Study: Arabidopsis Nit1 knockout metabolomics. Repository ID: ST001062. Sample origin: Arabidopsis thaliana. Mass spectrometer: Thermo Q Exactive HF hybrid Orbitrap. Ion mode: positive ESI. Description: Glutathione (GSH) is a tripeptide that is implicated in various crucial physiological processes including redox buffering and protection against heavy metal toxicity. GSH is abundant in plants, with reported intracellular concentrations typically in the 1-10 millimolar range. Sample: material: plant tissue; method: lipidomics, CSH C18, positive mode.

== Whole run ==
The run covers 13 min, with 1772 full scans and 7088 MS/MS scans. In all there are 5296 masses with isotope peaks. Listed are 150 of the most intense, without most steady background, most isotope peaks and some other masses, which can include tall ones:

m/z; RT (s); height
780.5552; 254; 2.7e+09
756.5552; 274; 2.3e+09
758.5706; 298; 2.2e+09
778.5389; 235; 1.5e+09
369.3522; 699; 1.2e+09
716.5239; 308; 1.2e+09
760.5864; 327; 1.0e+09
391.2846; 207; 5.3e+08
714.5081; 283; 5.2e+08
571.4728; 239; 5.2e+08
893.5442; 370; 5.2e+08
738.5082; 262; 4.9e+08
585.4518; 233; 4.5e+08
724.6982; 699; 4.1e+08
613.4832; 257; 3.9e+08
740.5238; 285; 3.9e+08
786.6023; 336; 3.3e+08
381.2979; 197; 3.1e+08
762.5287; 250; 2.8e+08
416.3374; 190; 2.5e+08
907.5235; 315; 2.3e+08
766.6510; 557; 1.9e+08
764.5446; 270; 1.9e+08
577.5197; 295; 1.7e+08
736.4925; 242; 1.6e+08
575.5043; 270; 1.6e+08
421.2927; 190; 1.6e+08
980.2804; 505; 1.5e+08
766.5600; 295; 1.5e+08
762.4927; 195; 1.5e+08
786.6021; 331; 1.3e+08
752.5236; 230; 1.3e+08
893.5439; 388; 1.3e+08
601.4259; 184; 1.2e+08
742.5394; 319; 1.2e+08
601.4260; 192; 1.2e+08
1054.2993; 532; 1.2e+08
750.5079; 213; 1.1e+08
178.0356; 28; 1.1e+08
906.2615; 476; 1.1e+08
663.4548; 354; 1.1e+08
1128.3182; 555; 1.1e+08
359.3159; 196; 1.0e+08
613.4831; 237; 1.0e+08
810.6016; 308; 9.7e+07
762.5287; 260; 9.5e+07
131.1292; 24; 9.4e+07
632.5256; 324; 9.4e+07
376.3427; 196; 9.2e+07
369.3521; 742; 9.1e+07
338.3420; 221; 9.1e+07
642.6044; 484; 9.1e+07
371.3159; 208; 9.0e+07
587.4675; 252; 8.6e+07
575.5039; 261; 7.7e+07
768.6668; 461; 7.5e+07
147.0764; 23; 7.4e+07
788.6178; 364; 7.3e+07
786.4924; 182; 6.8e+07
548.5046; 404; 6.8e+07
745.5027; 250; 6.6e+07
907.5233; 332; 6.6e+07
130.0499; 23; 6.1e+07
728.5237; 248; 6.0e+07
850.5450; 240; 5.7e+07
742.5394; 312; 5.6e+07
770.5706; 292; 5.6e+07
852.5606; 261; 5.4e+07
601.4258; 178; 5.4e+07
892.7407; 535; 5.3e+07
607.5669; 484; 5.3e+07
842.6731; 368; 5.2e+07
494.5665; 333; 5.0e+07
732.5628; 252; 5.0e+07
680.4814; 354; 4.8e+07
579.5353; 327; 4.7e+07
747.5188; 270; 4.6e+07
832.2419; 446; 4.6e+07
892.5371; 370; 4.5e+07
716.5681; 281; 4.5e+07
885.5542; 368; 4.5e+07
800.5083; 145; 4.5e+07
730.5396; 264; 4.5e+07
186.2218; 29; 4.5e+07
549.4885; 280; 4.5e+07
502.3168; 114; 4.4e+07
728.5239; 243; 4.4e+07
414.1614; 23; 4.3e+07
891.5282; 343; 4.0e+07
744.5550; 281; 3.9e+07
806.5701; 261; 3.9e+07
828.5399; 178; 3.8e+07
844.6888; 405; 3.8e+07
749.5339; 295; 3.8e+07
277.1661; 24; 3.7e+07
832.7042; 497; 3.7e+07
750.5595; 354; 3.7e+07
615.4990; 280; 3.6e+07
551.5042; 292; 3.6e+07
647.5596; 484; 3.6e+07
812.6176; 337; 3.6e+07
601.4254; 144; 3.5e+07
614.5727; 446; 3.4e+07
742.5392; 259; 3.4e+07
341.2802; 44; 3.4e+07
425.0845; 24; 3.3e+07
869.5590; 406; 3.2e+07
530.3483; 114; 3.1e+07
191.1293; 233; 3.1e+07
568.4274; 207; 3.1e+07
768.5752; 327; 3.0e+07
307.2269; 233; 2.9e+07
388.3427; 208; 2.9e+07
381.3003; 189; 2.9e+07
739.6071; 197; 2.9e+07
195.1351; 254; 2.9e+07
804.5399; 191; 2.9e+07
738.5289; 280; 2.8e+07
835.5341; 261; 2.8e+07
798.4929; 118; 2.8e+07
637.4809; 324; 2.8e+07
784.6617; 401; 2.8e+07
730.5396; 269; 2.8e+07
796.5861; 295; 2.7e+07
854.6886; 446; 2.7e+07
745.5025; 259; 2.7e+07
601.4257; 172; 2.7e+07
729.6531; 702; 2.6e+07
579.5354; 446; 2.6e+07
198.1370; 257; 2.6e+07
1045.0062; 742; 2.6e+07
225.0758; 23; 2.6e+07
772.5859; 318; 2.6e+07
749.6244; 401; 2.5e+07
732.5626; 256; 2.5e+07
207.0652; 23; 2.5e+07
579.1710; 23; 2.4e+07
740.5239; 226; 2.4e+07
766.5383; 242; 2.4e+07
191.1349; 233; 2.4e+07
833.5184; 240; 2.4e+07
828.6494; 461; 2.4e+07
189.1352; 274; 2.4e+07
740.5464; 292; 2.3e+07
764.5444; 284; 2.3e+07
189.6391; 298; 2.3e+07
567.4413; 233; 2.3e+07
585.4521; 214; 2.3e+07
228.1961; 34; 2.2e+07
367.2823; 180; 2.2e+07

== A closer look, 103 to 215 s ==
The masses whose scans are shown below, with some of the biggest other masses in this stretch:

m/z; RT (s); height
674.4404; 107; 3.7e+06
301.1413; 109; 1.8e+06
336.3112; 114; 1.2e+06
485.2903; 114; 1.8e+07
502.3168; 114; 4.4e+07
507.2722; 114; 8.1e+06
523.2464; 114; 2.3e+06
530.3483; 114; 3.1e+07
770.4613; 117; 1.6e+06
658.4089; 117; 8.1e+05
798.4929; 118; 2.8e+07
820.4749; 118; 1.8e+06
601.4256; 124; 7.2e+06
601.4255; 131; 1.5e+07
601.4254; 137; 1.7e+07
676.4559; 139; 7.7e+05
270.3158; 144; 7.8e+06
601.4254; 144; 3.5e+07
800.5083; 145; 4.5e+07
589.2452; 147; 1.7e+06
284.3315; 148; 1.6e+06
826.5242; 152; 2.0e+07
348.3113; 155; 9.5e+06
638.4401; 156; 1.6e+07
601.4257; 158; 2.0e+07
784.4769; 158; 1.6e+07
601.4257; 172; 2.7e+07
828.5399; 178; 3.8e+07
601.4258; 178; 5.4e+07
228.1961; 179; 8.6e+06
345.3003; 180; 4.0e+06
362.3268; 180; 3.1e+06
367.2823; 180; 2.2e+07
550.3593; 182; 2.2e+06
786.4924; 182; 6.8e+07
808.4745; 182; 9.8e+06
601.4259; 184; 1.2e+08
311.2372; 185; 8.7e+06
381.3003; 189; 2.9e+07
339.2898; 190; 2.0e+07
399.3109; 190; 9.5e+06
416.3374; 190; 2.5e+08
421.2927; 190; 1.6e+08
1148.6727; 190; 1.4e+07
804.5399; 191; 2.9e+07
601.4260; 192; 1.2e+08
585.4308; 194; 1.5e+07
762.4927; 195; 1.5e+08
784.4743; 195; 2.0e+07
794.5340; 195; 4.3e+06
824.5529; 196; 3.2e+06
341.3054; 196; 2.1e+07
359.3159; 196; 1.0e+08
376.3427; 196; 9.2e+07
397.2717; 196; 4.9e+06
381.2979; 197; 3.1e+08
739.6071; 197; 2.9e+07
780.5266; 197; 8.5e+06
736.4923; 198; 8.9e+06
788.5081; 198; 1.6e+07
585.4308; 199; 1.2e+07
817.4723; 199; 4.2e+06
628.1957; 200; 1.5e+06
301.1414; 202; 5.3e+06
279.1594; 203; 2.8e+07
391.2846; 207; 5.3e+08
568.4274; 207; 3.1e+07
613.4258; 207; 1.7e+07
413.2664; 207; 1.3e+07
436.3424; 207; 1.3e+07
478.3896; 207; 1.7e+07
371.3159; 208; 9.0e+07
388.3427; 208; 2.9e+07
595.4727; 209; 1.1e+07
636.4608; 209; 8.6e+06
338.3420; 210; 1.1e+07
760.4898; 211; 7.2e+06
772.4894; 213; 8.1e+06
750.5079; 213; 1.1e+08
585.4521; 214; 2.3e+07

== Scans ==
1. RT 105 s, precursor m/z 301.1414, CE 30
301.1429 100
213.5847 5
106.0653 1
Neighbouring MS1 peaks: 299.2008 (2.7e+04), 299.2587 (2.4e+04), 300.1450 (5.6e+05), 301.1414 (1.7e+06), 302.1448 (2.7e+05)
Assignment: Composition C16H22NaO4+; not identified further. A better scan would help confirm this.

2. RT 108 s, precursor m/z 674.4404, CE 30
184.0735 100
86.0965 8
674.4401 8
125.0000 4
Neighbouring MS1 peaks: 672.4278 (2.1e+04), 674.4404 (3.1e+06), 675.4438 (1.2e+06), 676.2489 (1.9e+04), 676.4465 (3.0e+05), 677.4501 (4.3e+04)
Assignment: Ion formula probably C35H65NO9P+.
Peak assignments:
- 674.4401 C35H65NO9P+ (precursor)
- 184.0735 C5H15NO4P+
- 125.0000 C2H6O4P+
- 86.0965 C5H12N+

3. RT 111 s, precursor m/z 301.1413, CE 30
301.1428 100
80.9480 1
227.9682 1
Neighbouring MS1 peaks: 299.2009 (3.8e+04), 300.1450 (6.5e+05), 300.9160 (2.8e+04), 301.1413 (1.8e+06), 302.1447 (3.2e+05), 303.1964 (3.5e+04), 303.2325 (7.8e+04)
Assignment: Composition C16H22NaO4+; not identified further. Another ion of the same compound would help confirm this.

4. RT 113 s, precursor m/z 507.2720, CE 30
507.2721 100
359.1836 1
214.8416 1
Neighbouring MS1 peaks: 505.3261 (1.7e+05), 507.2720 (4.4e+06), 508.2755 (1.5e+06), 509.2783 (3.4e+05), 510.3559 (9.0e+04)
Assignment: Composition C29H40NaO6+; not identified further. A better scan would help confirm this.
Ranked candidates for C29H40O6 [M+Na]+:
- CCCc1ccc(C2OC(C(O)CO)C3OC(c4ccc(CCC)cc4)OC(CCC)C3O2)cc1: 0.23
- something else: 0.77
Peak assignments:
- 507.2721 C29H40NaO6+ (precursor)
- 359.1836 C19H28NaO5+

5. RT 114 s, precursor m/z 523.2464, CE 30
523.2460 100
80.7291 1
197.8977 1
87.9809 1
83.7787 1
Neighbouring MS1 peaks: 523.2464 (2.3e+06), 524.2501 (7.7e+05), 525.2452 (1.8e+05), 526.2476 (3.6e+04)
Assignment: Elutes with scan 4, and together they fit one molecule, C29H40O6, as [M+Na]+ there and [M+K]+ here. The ion is then C29H40KO6+.

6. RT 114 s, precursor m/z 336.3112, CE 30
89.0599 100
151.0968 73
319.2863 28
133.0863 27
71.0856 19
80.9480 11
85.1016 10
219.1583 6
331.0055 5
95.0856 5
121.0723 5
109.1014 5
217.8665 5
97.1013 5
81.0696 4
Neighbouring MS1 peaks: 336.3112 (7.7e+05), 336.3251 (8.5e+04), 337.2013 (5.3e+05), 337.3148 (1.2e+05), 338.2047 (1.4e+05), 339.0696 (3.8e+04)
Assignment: Likely Triethylene Glycol Monododecyl Ether, CCCCCCCCCCCCOCCOCCOCCO or a close isomer (C18H38O4, [M+NH4]+).
Peak assignments:
- 151.0968 C6H15O4+
- 109.1014 C8H13+
- 97.1013 C7H13+
- 95.0856 C7H11+
- 85.1016 C6H13+
- 81.0696 C6H9+
- 71.0856 C5H11+

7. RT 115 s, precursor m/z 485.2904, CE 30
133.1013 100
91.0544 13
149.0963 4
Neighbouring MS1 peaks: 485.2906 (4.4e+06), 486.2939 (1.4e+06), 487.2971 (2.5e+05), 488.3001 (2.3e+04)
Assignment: Appears at about the same time as scan 4, and together they fit one molecule, C29H40O6, as [M+Na]+ there and [M+H]+ here. [M+H]+ of C29H40O6; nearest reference CCCc1ccc(C2OC(C(O)CO)C3OC(c4ccc(CCC)cc4)OC(CCC)C3O2)cc1, or a close isomer.
Peak assignments:
- 149.0963 C10H13O+
- 133.1013 C10H13+
- 91.0544 C7H7+

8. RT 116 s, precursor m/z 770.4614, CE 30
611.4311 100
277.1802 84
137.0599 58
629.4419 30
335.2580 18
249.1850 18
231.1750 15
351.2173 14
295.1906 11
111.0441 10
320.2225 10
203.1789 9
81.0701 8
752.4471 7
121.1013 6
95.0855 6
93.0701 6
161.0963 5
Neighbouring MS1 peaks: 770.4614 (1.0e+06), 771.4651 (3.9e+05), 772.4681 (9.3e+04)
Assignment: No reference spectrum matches. Formula: undetermined. Mass differences fit C2H8NO4P to 629.4419. By mass alone: 137.0599 C8H9O2+, 121.1013 C9H13+, 111.0441 C6H7O2+, 95.0855 C7H11+, 93.0701 C7H9+, 81.0701 C6H9+.

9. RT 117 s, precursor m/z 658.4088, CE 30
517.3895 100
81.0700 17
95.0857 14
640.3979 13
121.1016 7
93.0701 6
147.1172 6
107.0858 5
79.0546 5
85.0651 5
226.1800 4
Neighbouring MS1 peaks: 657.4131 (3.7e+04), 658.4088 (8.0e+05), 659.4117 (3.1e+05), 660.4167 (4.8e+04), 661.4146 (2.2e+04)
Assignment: Ion formula probably C34H61NO9P+.
Peak assignments:
- 640.3979 C34H59NO8P+ loss of H2O
- 517.3895 C32H53O5+
- 147.1172 C11H15+
- 121.1016 C9H13+
- 107.0858 C8H11+
- 95.0857 C7H11+
- 93.0701 C7H9+
- 85.0651 C5H9O+
- 81.0700 C6H9+
- 79.0546 C6H7+

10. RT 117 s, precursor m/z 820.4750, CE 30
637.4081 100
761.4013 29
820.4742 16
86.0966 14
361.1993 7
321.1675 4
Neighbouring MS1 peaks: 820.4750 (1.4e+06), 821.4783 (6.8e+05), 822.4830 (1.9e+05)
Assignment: Ion formula probably C42H72NNaO11P+.
Peak assignments:
- 820.4742 C42H72NNaO11P+ (precursor)
- 761.4013 C39H63NaO11P+ loss of C3H9N
- 321.1675 C16H26NaO5+
- 86.0966 C5H12N+

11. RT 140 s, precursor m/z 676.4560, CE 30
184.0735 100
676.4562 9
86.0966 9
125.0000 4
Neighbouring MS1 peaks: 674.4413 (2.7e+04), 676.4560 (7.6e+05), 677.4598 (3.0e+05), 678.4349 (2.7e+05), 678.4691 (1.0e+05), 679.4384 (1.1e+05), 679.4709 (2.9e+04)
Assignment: Ion formula probably C35H67NO9P+.
Peak assignments:
- 676.4562 C35H67NO9P+ (precursor)
- 184.0735 C5H15NO4P+
- 86.0966 C5H12N+

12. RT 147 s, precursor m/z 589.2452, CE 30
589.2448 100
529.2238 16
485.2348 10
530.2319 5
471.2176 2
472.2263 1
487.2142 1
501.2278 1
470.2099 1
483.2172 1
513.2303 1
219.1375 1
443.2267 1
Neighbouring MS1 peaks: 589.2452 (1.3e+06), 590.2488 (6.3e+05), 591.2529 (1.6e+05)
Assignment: Ion formula probably C35H33N4O5+.
Ranked candidates for C35H32N4O5 [M+H]+:
- C=CC1=C(C)c2cc3[nH]c(c(C=CC(=O)O)c3C)c3c4nc(cc5[nH]c(cc1n2)c(C)c5CC)C(C)=C4C(=O)C3C(=O)OC: 0.27
- something else: 0.73
Peak assignments:
- 589.2448 C35H33N4O5+ (precursor)
- 529.2238 C33H29N4O3+ loss of C2H4O2
- 501.2278 C32H29N4O2+ loss of C3H4O3
- 487.2142 C31H27N4O2+
- 485.2348 C32H29N4O+

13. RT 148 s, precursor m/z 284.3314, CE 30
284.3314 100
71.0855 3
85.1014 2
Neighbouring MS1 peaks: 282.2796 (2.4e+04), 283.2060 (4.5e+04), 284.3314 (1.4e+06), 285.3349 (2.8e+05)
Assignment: Composition C19H42N+; not identified further. Likely class: Organonitrogen compounds.
Peak assignments:
- 284.3314 C19H42N+ (precursor)
- 85.1014 C6H13+
- 71.0855 C5H11+

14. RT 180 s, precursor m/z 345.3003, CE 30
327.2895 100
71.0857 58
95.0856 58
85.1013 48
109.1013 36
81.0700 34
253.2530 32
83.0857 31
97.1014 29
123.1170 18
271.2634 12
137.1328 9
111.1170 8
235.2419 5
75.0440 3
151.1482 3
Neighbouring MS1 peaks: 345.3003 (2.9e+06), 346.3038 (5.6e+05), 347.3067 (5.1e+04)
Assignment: Probably MG 17:0, C20H40O4, as [M+H]+.
Peak assignments:
- 327.2895 C20H39O3+ loss of H2O
- 271.2634 C17H35O2+ loss of C3H6O2
- 253.2530 C17H33O+ loss of C3H8O3
- 235.2419 C17H31+
- 137.1328 C10H17+
- 123.1170 C9H15+
- 111.1170 C8H15+
- 109.1013 C8H13+
- 97.1014 C7H13+
- 95.0856 C7H11+
- 85.1013 C6H13+
- 83.0857 C6H11+
- 81.0700 C6H9+
- 71.0857 C5H11+

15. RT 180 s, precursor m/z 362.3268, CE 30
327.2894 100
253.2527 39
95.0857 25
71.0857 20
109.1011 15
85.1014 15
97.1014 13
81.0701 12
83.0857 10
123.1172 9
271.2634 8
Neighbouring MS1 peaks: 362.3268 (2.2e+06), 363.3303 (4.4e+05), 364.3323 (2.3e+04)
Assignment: Comes out with scan 14, and the two masses fit one molecule, C20H40O4, as [M+H]+ there and [M+NH4]+ here. Probably MG 17:0, C20H40O4, as [M+NH4]+.
Peak assignments:
- 327.2894 C20H39O3+ loss of H2O + NH3
- 271.2634 C17H35O2+ loss of C3H9NO2
- 253.2527 C17H33O+
- 123.1172 C9H15+
- 109.1011 C8H13+
- 97.1014 C7H13+
- 95.0857 C7H11+
- 85.1014 C6H13+
- 83.0857 C6H11+
- 81.0701 C6H9+
- 71.0857 C5H11+

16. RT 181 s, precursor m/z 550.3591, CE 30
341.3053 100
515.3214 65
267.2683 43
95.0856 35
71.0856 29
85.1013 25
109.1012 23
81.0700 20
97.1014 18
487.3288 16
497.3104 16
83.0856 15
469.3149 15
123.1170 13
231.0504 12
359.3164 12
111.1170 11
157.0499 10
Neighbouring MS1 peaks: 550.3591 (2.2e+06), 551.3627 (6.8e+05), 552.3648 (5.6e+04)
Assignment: [M+NH4]+ of C27H48O10; a weak lead is CCCCCCCCCCCCCCCCCC(=O)OCC(O)COC(=O)CC(O)(CC(=O)O)C(=O)O or something close to it.
Ranked candidates for C27H48O10 [M+NH4]+:
- CCCCCCCCCCCCCCCCCC(=O)OCC(O)COC(=O)CC(O)(CC(=O)O)C(=O)O: 0.28
- CCCCCCCCCCCCCCCCCC(=O)OCC(CO)OC(=O)CC(O)(CC(=O)O)C(=O)O: 0.08
- CCCCCCCCCCCCCCCCCC(=O)OC(CO)COC(=O)CC(O)(CC(=O)O)C(=O)O: 0.04
- something else: 0.60
Peak assignments:
- 515.3214 C27H47O9+ loss of H2O + NH3
- 497.3104 C27H45O8+ loss of 2 H2O + NH3
- 359.3164 C21H43O4+
- 341.3053 C21H41O3+
- 267.2683 C18H35O+
- 231.0504 C9H11O7+
- 157.0499 C7H9O4+
- 123.1170 C9H15+
- 111.1170 C8H15+
- 109.1012 C8H13+
- 97.1014 C7H13+
- 95.0856 C7H11+
- 85.1013 C6H13+
- 83.0856 C6H11+
- 81.0700 C6H9+
- 71.0856 C5H11+

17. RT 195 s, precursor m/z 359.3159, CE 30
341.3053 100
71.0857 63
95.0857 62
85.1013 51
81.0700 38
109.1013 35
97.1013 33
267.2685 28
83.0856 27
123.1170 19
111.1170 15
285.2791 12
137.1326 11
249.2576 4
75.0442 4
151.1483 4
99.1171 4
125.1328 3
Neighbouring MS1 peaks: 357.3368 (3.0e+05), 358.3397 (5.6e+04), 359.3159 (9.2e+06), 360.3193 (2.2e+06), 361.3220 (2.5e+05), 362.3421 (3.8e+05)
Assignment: C21H42O4, [M+H]+: MG 18:0 or an isomer (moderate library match).
Peak assignments:
- 341.3053 C21H41O3+ loss of H2O
- 285.2791 C18H37O2+ loss of C3H6O2
- 267.2685 C18H35O+ loss of C3H8O3
- 249.2576 C18H33+
- 151.1483 C11H19+
- 137.1326 C10H17+
- 125.1328 C9H17+
- 123.1170 C9H15+
- 111.1170 C8H15+
- 109.1013 C8H13+
- 99.1171 C7H15+
- 97.1013 C7H13+
- 95.0857 C7H11+
- 85.1013 C6H13+
- 83.0856 C6H11+
- 81.0700 C6H9+
- 75.0442 C3H7O2+
- 71.0857 C5H11+

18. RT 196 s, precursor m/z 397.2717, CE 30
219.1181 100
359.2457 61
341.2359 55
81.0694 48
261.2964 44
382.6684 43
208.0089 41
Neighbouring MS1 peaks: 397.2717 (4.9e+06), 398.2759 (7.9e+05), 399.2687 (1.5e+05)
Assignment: Comes out with scan 17, and together they fit one molecule, C21H42O4, as [M+H]+ there and [M+K]+ here. So this ion is probably C21H42KO4+.

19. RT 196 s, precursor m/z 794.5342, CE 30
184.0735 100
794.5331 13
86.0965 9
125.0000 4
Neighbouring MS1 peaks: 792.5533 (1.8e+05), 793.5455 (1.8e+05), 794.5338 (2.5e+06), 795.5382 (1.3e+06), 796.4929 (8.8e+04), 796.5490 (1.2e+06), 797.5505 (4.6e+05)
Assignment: Probably PC 36:6;O, C44H76NO9P, as [M+H]+.
Peak assignments:
- 794.5331 C44H77NO9P+ (precursor)
- 184.0735 C5H15NO4P+
- 125.0000 C2H6O4P+
- 86.0965 C5H12N+

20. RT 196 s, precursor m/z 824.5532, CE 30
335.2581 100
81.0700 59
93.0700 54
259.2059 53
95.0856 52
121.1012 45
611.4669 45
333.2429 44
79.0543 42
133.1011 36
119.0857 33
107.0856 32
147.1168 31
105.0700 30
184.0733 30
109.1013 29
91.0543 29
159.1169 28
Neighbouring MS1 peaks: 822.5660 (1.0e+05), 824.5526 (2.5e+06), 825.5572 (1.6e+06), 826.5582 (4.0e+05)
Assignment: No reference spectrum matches. Formula: undetermined. By mass alone: 159.1169 C12H15+, 147.1168 C11H15+, 133.1011 C10H13+, 121.1012 C9H13+, 119.0857 C9H11+, 109.1013 C8H13+, 107.0856 C8H11+, 105.0700 C8H9+, 95.0856 C7H11+, 93.0700 C7H9+, 91.0543 C7H7+, 81.0700 C6H9+, 79.0543 C6H7+.

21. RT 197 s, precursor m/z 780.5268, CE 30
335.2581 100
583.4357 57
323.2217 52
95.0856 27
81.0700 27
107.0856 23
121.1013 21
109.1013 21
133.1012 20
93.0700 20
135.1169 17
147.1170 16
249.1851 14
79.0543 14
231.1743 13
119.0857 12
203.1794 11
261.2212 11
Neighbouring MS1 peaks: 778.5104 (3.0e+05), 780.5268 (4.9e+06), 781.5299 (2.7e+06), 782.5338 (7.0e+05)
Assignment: Ion formula probably C43H74NO11+.
Peak assignments:
- 583.4357 C37H59O5+
- 335.2581 C21H35O3+
- 323.2217 C19H31O4+
- 261.2212 C18H29O+
- 249.1851 C16H25O2+
- 231.1743 C16H23O+
- 203.1794 C15H23+
- 147.1170 C11H15+
- 135.1169 C10H15+
- 133.1012 C10H13+
- 121.1013 C9H13+
- 119.0857 C9H11+
- 109.1013 C8H13+
- 107.0856 C8H11+
- 95.0856 C7H11+
- 93.0700 C7H9+
- 81.0700 C6H9+
- 79.0543 C6H7+

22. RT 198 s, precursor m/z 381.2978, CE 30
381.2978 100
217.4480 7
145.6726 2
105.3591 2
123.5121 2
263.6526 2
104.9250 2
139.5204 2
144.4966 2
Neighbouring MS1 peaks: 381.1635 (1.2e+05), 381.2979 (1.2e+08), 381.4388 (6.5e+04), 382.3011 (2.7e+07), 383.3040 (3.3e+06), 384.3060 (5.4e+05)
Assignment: Appears at about the same time as scan 17, and the two masses fit one molecule, C21H42O4, as [M+H]+ there and [M+Na]+ here. So this ion is probably C21H42NaO4+.

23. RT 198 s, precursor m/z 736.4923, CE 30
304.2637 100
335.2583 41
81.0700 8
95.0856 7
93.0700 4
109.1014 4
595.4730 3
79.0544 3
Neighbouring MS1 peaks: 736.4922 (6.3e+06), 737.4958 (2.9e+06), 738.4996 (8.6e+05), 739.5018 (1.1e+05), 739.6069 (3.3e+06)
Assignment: Likely LNAPE 36:6|LNAPE 18:3/N-18:3, CCC=CCC=CCC=CCCCCCCCC(=O)NCCOP(=O)(O)OCC(O)COC(=O)CCCCCCCC=CCC=CCC=CCC or a close isomer (C41H70NO8P, [M+H]+).
Peak assignments:
- 335.2583 C21H35O3+
- 304.2637 C20H34NO+
- 95.0856 C7H11+
- 93.0700 C7H9+
- 81.0700 C6H9+

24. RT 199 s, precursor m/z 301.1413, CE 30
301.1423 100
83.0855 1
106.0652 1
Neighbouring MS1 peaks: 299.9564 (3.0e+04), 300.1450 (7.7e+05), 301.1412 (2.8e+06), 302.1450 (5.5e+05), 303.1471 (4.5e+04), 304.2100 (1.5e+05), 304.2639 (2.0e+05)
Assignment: [M+Na]+ of C16H22O4; a weak lead is Dibutyl phthalate, CCCCOC(=O)c1ccccc1C(=O)OCCCC or something close to it. Another ion of the same compound would help confirm this.
Peak assignments:
- 301.1423 C16H22NaO4+ (precursor)
- 83.0855 C6H11+

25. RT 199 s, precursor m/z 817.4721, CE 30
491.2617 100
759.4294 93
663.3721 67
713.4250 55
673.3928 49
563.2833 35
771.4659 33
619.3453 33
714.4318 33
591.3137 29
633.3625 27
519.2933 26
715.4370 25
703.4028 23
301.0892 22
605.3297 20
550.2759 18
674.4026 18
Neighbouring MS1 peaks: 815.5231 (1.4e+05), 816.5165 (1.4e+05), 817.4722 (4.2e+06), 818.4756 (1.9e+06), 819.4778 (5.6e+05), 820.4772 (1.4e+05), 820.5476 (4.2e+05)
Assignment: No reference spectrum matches. Formula: undetermined. Mass differences fit CH2O2 to 771.4659.

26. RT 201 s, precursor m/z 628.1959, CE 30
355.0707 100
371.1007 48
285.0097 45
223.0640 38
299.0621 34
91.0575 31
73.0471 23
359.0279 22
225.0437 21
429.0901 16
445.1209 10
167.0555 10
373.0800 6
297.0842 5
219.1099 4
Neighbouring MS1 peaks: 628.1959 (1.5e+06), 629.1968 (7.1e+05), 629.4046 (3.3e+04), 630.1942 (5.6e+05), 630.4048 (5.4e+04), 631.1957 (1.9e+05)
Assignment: Reads as siloxane background ion.

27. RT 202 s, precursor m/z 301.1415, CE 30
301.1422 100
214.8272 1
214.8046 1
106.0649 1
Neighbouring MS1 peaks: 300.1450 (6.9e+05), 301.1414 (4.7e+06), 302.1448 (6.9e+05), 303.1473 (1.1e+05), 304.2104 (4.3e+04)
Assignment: Composition C16H22NaO4+; not identified further. Another ion of the same compound would help confirm this.

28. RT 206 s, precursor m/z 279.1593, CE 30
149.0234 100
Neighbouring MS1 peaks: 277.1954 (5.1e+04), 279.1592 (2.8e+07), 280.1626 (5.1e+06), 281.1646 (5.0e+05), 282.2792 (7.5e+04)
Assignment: Ion C16H23O4+, likely [M+H]+ of C16H22O4; structure open. Likely class: Benzene and substituted derivatives.
Peak assignments:
- 149.0234 C8H5O3+

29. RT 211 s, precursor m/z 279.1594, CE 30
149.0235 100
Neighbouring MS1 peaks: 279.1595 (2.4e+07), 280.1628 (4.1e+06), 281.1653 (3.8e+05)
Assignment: [M+H]+ of C16H22O4; a weak lead is Dibutyl phthalate, CCCCOC(=O)c1ccccc1C(=O)OCCCC or something close to it.
Ranked candidates for C16H22O4 [M+H]+:
- Dibutyl phthalate, CCCCOC(=O)c1ccccc1C(=O)OCCCC: 0.48
- Diisobutyl phthalate, CC(C)COC(=O)c1ccccc1C(=O)OCC(C)C: 0.07
- Octyl hydrogen phthalate, CCCCCCCCOC(=O)c1ccccc1C(=O)O: 0.06
- MEHP, CCCCC(CC)COC(=O)c1ccccc1C(=O)O: 0.04
- something else: 0.35
Peak assignments:
- 149.0235 C8H5O3+

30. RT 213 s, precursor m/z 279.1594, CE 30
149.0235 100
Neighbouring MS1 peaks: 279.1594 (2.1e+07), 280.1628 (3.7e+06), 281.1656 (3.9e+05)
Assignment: [M+H]+ of C16H22O4; a weak lead is Dibutyl phthalate, CCCCOC(=O)c1ccccc1C(=O)OCCCC or something close to it. Likely class: Benzene and substituted derivatives.
Ranked candidates for C16H22O4 [M+H]+:
- Dibutyl phthalate, CCCCOC(=O)c1ccccc1C(=O)OCCCC: 0.47
- Diisobutyl phthalate, CC(C)COC(=O)c1ccccc1C(=O)OCC(C)C: 0.07
- Octyl hydrogen phthalate, CCCCCCCCOC(=O)c1ccccc1C(=O)O: 0.05
- MEHP, CCCCC(CC)COC(=O)c1ccccc1C(=O)O: 0.04
- something else: 0.37
Peak assignments:
- 149.0235 C8H5O3+

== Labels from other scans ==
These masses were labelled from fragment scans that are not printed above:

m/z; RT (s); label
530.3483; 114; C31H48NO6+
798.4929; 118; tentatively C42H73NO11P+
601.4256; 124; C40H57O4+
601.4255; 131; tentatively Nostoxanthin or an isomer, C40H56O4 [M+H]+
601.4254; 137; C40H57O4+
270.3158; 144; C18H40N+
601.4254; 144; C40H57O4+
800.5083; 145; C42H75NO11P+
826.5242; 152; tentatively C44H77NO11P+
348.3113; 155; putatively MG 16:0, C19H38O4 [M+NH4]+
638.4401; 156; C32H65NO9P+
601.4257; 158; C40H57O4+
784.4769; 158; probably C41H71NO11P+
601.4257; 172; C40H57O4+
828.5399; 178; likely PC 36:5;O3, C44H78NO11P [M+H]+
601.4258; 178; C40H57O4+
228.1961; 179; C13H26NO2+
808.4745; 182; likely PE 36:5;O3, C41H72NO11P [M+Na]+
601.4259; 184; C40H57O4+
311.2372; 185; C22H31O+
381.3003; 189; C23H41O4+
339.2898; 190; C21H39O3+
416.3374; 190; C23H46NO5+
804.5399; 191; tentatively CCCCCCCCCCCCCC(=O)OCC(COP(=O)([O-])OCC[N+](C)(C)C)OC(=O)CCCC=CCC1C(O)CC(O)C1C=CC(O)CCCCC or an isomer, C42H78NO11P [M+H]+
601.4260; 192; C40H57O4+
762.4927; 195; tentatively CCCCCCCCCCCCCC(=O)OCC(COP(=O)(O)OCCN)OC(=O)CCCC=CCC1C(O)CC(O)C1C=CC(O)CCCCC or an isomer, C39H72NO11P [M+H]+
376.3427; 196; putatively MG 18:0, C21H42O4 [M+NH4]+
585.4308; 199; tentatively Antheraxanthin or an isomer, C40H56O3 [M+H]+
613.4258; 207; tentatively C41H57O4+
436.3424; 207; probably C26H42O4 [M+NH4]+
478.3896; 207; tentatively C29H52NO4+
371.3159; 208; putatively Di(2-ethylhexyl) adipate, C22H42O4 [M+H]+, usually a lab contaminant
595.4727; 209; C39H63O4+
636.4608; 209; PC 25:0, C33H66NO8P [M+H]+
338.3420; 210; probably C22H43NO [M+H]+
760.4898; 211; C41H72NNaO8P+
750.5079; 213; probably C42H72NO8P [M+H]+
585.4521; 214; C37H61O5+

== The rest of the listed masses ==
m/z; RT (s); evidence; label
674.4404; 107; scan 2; tentatively C35H65NO9P+
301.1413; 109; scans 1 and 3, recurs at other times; probably C16H22NaO4+ (perhaps background, or a peak's tail)
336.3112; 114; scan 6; likely Triethylene Glycol Monododecyl Ether or an isomer, C18H38O4 [M+NH4]+, usually a lab contaminant
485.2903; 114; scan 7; tentatively CCCc1ccc(C2OC(C(O)CO)C3OC(c4ccc(CCC)cc4)OC(CCC)C3O2)cc1 or an isomer, C29H40O6 [M+H]+
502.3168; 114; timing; probably [M+NH4]+ of the molecule that gives 485.2903 (C29H40O6)
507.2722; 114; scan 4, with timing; probably [M+Na]+ of the molecule that gives 485.2903 (C29H40O6)
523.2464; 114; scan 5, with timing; probably [M+K]+ of the molecule that gives 485.2903 (C29H40O6)
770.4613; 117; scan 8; unknown
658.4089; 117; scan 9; tentatively C34H61NO9P+
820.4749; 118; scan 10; tentatively C42H72NNaO11P+
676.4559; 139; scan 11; tentatively C35H67NO9P+
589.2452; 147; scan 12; tentatively C35H33N4O5+
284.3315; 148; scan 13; C19H42N+
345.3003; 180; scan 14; likely MG 17:0, C20H40O4 [M+H]+
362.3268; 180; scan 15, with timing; probably [M+NH4]+ of the molecule that gives 345.3003 (likely MG 17:0)
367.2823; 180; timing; probably [M+Na]+ of the molecule that gives 345.3003 (likely MG 17:0)
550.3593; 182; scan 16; tentatively CCCCCCCCCCCCCCCCCC(=O)OCC(O)COC(=O)CC(O)(CC(=O)O)C(=O)O or an isomer, C27H48O10 [M+NH4]+
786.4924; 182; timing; probably [M+H]+ of the molecule that gives 808.4745 (likely PE 36:5;O3)
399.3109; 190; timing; probably [M+H]+ of the molecule that gives 416.3374 (C23H42O5)
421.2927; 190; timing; probably [M+Na]+ of the molecule that gives 416.3374 (C23H42O5)
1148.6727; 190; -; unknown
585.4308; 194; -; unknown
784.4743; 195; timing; probably [M+Na]+ of the molecule that gives 762.4927 (C39H72NO11P)
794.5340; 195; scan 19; likely PC 36:6;O, C44H76NO9P [M+H]+
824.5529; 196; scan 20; unknown
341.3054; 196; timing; probably [M+H-H2O]+ of the molecule that gives 376.3427 (putatively MG 18:0)
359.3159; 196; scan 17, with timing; probably [M+H]+ of the molecule that gives 376.3427 (putatively MG 18:0)
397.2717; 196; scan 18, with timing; probably [M+K]+ of the molecule that gives 376.3427 (putatively MG 18:0)
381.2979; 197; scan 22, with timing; probably [M+Na]+ of the molecule that gives 376.3427 (putatively MG 18:0)
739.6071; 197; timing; probably [2M+Na]+ of the molecule that gives 376.3427 (putatively MG 18:0)
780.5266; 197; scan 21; tentatively C43H74NO11+
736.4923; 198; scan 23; likely LNAPE 36:6|LNAPE 18:3/N-18:3 or an isomer, C41H70NO8P [M+H]+
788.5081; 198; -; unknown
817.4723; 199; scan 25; unknown
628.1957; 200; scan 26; probably a siloxane background ion
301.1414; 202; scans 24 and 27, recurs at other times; tentatively Dibutyl phthalate or an isomer, C16H22O4 [M+Na]+, usually a lab contaminant (perhaps background, or a peak's tail)
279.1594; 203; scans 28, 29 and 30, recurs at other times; tentatively Dibutyl phthalate or an isomer, C16H22O4 [M+H]+, usually a lab contaminant (perhaps background, or a peak's tail)
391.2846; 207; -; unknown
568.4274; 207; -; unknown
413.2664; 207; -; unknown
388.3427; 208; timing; probably [M+NH4]+ of the molecule that gives 371.3159 (putatively Di(2-ethylhexyl) adipate), usually a lab contaminant
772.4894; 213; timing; probably [M+Na]+ of the molecule that gives 750.5079 (C42H72NO8P)

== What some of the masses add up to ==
- At 114 s, 4 masses probably come from one molecule, tentatively CCCc1ccc(C2OC(C(O)CO)C3OC(c4ccc(CCC)cc4)OC(CCC)C3O2)cc1 or an isomer (C29H40O6): 485.2903 [M+H]+, 507.2722 [M+Na]+, 502.3168 [M+NH4]+ and 523.2464 [M+K]+.
- At 180 s, 3 masses probably come from one molecule, likely MG 17:0 (C20H40O4): 345.3003 [M+H]+, 367.2823 [M+Na]+ and 362.3268 [M+NH4]+.
- At 182 s, 2 masses probably come from one molecule, likely PE 36:5;O3 (C41H72NO11P): 808.4745 [M+Na]+ and 786.4924 [M+H]+.
- At 190 s, 3 masses probably come from one molecule, C23H42O5: 416.3374 [M+NH4]+, 399.3109 [M+H]+ and 421.2927 [M+Na]+.
- At 195 s, 2 masses probably come from one molecule, tentatively CCCCCCCCCCCCCC(=O)OCC(COP(=O)(O)OCCN)OC(=O)CCCC=CCC1C(O)CC(O)C1C=CC(O)CCCCC or an isomer (C39H72NO11P): 762.4927 [M+H]+ and 784.4743 [M+Na]+.
- At 196 s, 6 masses probably come from one molecule, putatively MG 18:0 (C21H42O4): 376.3427 [M+NH4]+, 359.3159 [M+H]+, 381.2979 [M+Na]+, 397.2717 [M+K]+, 341.3054 [M+H-H2O]+ and 739.6071 [2M+Na]+.
- At 208 s, 2 masses probably come from one molecule, putatively Di(2-ethylhexyl) adipate (C22H42O4), usually a lab contaminant: 371.3159 [M+H]+ and 388.3427 [M+NH4]+.
- At 213 s, 2 masses probably come from one molecule, C42H72NO8P: 750.5079 [M+H]+ and 772.4894 [M+Na]+.